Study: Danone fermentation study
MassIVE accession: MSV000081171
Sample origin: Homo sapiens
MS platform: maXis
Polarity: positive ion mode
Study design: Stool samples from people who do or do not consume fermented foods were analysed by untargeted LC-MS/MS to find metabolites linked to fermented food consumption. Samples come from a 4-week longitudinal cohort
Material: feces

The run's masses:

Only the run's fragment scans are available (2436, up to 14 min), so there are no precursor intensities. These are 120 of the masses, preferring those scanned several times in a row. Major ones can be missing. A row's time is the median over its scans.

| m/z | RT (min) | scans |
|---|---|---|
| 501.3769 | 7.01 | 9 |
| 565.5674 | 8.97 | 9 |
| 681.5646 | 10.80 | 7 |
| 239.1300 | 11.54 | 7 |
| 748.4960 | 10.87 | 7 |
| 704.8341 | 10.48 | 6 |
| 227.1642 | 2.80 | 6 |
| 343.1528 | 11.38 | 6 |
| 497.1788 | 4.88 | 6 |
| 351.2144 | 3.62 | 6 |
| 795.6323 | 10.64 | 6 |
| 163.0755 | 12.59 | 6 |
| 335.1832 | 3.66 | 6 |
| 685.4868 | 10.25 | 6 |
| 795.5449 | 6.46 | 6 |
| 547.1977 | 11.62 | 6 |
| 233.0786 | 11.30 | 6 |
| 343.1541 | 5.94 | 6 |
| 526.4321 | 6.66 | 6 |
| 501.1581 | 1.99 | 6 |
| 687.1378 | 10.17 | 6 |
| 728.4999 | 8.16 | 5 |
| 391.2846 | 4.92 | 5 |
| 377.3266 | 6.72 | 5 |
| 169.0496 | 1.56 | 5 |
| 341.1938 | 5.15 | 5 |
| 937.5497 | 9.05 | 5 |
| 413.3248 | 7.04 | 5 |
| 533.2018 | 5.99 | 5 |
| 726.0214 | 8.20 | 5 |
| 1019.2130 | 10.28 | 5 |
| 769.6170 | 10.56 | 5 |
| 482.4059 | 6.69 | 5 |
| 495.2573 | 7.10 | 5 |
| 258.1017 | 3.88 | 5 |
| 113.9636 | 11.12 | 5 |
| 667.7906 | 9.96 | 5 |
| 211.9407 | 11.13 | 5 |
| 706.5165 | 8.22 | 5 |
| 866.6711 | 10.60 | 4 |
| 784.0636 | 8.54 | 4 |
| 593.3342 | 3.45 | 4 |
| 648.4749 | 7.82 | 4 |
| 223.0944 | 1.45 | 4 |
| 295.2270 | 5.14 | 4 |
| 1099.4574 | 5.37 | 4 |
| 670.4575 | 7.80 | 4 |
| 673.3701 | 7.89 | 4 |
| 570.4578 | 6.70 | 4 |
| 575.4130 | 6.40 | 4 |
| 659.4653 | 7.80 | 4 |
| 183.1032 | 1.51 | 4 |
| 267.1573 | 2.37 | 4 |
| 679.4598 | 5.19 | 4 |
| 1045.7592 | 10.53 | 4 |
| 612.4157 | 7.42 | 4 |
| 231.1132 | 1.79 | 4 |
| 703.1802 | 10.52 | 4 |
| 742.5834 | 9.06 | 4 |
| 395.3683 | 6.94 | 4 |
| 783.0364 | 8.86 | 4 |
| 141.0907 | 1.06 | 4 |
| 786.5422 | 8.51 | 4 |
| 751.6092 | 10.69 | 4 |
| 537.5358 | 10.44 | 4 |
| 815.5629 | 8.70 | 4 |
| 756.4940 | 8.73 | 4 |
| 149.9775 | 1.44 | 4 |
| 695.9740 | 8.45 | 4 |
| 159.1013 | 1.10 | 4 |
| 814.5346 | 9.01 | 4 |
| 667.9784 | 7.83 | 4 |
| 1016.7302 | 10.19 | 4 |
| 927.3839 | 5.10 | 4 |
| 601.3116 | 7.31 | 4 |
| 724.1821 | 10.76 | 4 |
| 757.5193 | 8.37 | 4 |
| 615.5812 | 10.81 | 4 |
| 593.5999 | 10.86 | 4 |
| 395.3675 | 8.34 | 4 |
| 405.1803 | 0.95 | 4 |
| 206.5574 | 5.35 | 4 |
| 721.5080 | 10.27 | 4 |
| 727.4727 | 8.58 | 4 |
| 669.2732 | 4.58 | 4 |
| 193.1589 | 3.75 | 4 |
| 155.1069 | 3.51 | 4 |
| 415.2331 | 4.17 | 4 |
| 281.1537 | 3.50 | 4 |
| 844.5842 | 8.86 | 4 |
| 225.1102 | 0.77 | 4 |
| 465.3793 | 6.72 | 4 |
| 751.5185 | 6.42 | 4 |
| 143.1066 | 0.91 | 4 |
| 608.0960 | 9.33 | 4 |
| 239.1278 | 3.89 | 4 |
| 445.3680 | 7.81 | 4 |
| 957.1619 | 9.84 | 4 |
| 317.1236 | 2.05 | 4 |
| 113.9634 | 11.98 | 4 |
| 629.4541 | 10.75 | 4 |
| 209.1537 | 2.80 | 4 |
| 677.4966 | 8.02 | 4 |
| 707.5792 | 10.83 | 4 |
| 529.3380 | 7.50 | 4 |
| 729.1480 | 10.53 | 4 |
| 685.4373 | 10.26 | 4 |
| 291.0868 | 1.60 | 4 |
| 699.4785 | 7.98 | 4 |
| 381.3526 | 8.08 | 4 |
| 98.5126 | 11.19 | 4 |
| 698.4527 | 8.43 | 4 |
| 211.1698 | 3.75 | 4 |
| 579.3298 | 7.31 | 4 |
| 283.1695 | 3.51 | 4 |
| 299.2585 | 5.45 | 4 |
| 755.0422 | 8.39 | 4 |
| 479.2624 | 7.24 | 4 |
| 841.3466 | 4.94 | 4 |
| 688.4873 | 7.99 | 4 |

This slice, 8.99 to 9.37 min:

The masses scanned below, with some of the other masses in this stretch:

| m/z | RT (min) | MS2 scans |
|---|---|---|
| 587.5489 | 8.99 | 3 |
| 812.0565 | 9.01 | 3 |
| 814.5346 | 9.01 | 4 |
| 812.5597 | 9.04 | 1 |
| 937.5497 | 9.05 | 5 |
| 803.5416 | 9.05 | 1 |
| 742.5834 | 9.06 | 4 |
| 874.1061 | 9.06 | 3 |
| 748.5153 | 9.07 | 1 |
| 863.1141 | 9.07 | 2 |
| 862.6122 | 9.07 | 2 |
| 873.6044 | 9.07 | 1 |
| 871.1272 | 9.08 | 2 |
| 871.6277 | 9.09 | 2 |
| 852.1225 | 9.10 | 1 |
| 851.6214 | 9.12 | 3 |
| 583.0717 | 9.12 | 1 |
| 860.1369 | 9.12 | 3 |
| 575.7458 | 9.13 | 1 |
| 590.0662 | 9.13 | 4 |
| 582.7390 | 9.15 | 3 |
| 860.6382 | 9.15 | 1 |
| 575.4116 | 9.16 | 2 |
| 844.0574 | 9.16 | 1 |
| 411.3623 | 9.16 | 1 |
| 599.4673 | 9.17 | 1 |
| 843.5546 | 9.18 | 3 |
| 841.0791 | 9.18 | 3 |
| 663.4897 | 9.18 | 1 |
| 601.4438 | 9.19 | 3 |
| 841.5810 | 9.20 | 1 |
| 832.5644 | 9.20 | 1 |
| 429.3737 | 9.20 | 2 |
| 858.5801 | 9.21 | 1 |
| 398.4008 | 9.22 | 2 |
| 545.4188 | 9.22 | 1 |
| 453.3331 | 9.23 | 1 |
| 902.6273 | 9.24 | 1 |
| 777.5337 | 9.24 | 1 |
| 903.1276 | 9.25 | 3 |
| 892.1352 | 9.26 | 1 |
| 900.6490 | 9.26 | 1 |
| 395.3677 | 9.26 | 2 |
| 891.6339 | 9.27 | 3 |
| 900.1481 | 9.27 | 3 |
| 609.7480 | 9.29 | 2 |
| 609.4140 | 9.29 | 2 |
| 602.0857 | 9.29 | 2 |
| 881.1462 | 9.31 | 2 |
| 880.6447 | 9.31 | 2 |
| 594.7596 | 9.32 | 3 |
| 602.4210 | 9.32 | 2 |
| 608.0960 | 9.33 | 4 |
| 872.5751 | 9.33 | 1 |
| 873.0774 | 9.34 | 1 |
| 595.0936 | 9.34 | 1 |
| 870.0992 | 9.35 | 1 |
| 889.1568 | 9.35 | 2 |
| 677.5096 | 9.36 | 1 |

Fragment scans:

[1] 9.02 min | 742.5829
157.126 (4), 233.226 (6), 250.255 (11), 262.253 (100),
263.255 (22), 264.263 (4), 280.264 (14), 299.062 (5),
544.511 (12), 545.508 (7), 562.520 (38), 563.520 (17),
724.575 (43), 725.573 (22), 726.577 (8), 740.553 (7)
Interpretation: Ion C42H80NO9+, likely [M+H]+ of C42H79NO9; structure open. Class: Sphingolipids.
Peak formulas, by exact mass: m/z 724.575 C42H78NO8+ (H2O lost); m/z 563.520 C40H67O+; m/z 562.520 C36H68NO3+; m/z 545.508 C40H65+; m/z 544.511 C36H66NO2+; m/z 280.264 C18H34NO+; m/z 262.253 C18H32N+; m/z 233.226 C17H29+

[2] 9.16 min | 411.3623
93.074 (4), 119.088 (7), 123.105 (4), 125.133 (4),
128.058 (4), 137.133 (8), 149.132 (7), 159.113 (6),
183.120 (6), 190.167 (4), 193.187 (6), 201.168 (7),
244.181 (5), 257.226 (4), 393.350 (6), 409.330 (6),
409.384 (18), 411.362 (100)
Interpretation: Ion formula probably C29H47O+.

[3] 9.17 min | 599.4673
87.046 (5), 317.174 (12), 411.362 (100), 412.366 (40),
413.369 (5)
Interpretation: Ion formula probably C38H63O5+. This scan alone may not settle the call.
Peak formulas, by exact mass: m/z 411.362 C29H47O+; m/z 317.174 C19H25O4+

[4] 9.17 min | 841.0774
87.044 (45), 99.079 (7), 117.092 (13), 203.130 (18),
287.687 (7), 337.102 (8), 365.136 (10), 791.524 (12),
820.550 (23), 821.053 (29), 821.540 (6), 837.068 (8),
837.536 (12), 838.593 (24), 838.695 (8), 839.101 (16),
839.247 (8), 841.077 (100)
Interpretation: Low-mass fragments fit 87.044 C4H7O2+.

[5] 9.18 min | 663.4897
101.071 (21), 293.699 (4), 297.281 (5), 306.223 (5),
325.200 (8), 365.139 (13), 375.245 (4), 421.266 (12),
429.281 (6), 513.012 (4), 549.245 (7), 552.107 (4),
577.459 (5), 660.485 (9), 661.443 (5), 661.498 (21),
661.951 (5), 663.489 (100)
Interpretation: Ion formula probably C36H68N2NaO7+. This scan alone may not settle the call.

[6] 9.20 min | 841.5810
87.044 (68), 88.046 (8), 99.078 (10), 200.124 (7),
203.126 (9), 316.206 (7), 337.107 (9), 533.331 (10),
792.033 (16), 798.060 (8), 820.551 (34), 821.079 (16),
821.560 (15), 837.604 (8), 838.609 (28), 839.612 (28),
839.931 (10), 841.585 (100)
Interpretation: Low-mass fragments fit 87.044 C4H7O2+.

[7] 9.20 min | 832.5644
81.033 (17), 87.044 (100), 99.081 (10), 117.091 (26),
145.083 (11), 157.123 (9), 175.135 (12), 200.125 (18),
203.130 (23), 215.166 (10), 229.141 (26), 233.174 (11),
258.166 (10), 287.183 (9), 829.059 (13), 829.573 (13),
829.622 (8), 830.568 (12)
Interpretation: Low-mass fragments fit 117.091 C6H13O2+, 99.081 C6H11O+, 87.044 C4H7O2+.

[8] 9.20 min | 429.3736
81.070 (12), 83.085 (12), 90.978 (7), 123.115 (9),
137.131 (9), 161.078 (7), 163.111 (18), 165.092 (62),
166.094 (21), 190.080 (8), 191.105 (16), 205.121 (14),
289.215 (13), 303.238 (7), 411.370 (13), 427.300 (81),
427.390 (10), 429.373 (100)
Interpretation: Composition C29H49O2+; not identified further. This scan alone may not settle the call.

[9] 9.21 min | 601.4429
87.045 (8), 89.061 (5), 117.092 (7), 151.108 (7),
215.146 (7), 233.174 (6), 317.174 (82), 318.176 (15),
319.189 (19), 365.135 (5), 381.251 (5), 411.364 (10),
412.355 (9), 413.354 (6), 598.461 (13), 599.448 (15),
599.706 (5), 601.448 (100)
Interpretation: Ion formula probably C37H61O6+. This scan alone may not settle the call.
Peak formulas, by exact mass: m/z 601.448 C37H61O6+ precursor; m/z 411.364 C29H47O+; m/z 319.189 C19H27O4+; m/z 317.174 C19H25O4+; m/z 233.174 C12H25O4+; m/z 87.045 C4H7O2+

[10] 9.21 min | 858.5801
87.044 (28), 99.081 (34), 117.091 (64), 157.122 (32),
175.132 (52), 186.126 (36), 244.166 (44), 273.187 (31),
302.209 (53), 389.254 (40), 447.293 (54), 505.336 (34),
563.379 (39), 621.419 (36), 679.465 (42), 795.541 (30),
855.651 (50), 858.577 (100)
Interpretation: Low-mass fragments fit 157.122 C9H17O2+, 99.081 C6H11O+, 87.044 C4H7O2+.

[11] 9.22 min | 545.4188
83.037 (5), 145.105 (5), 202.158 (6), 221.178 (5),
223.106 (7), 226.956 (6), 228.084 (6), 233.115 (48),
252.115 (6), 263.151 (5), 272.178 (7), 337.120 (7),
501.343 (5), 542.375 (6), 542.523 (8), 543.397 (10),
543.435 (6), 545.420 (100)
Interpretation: Ion formula probably C34H57O5+. This scan alone may not settle the call.

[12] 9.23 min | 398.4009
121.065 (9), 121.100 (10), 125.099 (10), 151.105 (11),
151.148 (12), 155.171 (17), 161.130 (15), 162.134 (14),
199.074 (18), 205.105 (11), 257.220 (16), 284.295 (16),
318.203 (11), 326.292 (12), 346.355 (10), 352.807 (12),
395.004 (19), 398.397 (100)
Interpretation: Ion formula probably C25H52NO2+. This scan alone may not settle the call.

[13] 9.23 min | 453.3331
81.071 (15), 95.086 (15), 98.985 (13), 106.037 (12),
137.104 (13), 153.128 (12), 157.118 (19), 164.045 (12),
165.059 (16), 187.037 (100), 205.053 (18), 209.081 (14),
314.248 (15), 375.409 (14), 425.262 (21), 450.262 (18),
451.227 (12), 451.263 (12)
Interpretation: Low-mass fragments fit 95.086 C7H11+, 81.071 C6H9+.

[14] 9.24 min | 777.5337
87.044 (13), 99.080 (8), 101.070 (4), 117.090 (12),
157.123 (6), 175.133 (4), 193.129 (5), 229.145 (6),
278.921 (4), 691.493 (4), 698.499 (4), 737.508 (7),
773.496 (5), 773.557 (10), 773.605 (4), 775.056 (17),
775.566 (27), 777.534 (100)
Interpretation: Low-mass fragments fit 157.123 C9H17O2+, 87.044 C4H7O2+.

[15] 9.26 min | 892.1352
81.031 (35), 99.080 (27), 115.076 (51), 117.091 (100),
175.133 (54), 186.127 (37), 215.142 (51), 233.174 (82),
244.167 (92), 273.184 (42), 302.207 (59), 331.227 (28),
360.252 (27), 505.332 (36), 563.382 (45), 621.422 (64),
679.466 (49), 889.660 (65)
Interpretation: Low-mass fragments fit 117.091 C6H13O2+, 115.076 C6H11O2+.

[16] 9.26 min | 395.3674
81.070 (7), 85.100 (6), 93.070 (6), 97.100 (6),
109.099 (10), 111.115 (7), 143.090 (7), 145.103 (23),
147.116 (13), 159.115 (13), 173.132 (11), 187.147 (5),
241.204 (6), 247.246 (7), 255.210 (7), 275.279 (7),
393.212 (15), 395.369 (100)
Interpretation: Ion formula probably C29H47+.

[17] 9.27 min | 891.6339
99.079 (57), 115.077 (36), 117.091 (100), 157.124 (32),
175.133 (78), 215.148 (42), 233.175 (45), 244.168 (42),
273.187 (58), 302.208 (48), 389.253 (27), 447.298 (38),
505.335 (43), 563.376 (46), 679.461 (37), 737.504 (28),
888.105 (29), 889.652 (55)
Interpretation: Low-mass fragments fit 117.091 C6H13O2+.

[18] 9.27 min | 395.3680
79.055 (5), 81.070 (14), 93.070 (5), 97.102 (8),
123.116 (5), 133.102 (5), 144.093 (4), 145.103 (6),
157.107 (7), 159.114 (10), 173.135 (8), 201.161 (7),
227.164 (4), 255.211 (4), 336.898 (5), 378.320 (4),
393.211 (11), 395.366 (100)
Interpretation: Ion formula probably C29H47+.

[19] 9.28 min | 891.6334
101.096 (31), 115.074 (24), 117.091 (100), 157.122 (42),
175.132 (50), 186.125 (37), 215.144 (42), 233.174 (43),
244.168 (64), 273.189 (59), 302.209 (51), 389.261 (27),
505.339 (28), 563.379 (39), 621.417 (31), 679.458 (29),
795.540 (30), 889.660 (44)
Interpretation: Low-mass fragments fit 157.122 C9H17O2+.

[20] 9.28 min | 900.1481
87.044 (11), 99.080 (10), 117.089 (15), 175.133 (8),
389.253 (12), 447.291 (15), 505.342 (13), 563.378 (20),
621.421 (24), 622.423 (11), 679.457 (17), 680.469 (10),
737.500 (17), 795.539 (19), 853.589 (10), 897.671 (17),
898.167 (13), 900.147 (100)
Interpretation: Low-mass fragments fit 87.044 C4H7O2+.

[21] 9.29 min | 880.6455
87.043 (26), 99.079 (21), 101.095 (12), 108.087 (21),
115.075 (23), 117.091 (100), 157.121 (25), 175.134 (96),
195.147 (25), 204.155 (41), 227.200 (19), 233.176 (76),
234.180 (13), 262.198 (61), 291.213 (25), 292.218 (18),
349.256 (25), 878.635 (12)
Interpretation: Low-mass fragments fit 117.091 C6H13O2+, 87.043 C4H7O2+.

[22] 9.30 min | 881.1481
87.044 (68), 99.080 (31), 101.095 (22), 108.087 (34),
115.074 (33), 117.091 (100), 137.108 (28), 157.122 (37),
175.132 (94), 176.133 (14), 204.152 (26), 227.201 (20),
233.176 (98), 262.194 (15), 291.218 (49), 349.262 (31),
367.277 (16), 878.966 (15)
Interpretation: Low-mass fragments fit 137.108 C8H13N2+, 87.044 C4H7O2+.

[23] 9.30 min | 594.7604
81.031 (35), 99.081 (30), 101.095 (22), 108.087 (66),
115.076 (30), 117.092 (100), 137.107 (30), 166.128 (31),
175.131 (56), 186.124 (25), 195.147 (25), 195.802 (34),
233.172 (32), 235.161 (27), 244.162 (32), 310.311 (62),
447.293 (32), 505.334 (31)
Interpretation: Low-mass fragments fit 137.107 C8H13N2+, 117.092 C6H13O2+, 99.081 C6H11O+.

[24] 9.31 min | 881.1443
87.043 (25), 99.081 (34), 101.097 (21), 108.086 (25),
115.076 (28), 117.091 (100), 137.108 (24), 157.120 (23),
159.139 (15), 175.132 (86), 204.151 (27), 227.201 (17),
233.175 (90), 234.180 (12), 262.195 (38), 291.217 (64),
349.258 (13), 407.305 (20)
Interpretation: Low-mass fragments fit 117.091 C6H13O2+, 115.076 C6H11O2+, 101.097 C6H13O+, 99.081 C6H11O+, 87.043 C4H7O2+.

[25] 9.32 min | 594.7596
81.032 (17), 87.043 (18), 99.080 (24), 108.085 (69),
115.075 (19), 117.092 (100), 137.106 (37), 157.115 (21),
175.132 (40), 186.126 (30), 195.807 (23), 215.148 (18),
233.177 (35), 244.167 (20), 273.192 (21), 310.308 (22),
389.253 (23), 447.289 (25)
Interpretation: Low-mass fragments fit 117.092 C6H13O2+, 115.075 C6H11O2+.

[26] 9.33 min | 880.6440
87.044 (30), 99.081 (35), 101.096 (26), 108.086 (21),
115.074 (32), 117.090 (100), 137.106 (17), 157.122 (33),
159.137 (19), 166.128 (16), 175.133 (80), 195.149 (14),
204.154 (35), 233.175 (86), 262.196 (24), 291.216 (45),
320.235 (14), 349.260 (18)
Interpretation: Low-mass fragments fit 101.096 C6H13O+, 99.081 C6H11O+, 87.044 C4H7O2+.

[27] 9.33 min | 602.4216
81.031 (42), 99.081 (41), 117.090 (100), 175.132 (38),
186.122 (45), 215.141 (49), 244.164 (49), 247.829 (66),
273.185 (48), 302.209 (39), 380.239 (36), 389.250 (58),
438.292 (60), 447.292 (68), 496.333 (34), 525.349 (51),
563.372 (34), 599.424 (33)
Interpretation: Unassigned.

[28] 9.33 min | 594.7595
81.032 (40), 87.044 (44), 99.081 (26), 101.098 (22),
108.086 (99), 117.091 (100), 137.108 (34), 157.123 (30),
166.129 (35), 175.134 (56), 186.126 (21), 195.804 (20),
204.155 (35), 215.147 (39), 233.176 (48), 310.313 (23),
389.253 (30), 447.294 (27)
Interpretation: Low-mass fragments fit 157.123 C9H17O2+, 137.108 C8H13N2+, 99.081 C6H11O+, 87.044 C4H7O2+.

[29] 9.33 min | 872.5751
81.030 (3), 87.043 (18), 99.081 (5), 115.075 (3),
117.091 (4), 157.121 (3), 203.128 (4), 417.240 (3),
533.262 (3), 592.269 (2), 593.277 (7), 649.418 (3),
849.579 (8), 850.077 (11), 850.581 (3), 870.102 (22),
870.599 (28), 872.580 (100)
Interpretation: Low-mass fragments fit 117.091 C6H13O2+, 87.043 C4H7O2+.

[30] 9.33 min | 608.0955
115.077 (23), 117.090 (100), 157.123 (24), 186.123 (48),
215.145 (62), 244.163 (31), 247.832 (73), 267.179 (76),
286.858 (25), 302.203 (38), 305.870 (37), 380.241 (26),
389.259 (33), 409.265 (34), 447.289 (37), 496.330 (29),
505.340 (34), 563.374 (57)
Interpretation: Low-mass fragments fit 157.123 C9H17O2+.

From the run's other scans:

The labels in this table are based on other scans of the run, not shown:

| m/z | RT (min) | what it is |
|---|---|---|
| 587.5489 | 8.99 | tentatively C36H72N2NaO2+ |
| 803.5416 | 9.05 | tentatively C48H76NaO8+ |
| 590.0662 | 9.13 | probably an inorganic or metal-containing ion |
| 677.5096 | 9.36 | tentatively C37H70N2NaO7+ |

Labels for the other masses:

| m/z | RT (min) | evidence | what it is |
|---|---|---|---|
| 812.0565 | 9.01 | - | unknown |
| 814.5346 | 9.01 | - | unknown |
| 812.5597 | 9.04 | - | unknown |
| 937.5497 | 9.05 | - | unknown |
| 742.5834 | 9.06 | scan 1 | probably C42H79NO9 [M+H]+ |
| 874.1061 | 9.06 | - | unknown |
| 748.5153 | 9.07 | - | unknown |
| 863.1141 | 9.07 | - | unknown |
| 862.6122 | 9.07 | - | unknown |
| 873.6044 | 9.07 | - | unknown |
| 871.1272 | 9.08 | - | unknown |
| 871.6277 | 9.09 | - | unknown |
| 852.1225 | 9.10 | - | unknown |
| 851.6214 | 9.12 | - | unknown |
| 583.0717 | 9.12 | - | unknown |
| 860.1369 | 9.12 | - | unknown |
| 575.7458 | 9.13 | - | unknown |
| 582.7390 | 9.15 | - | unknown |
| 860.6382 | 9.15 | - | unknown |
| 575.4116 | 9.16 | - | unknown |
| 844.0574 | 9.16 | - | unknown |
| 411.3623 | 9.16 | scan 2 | tentatively C29H47O+ |
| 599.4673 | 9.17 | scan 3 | tentatively C38H63O5+ |
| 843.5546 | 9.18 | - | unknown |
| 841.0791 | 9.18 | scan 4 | unknown |
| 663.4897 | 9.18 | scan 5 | tentatively C36H68N2NaO7+ |
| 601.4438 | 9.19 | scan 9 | tentatively C37H61O6+ |
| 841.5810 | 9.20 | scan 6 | unknown |
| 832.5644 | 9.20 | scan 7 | unknown |
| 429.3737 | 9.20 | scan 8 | probably C29H49O2+ |
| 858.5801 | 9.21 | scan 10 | unknown |
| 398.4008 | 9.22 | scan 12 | tentatively C25H52NO2+ |
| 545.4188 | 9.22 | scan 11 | tentatively C34H57O5+ |
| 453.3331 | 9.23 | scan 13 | unknown |
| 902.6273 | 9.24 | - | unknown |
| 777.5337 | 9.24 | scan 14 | unknown |
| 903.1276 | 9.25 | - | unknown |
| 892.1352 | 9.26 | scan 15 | unknown |
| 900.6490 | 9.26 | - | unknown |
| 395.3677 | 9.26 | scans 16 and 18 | tentatively C29H47+ |
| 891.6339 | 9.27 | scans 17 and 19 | unknown |
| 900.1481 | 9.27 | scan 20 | unknown |
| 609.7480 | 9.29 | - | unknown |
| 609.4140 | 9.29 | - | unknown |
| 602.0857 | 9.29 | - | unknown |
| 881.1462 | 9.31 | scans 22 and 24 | unknown |
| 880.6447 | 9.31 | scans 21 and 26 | unknown |
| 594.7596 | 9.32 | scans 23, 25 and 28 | unknown |
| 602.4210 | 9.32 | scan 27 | unknown |
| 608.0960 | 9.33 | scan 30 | unknown |
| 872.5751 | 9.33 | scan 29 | unknown |
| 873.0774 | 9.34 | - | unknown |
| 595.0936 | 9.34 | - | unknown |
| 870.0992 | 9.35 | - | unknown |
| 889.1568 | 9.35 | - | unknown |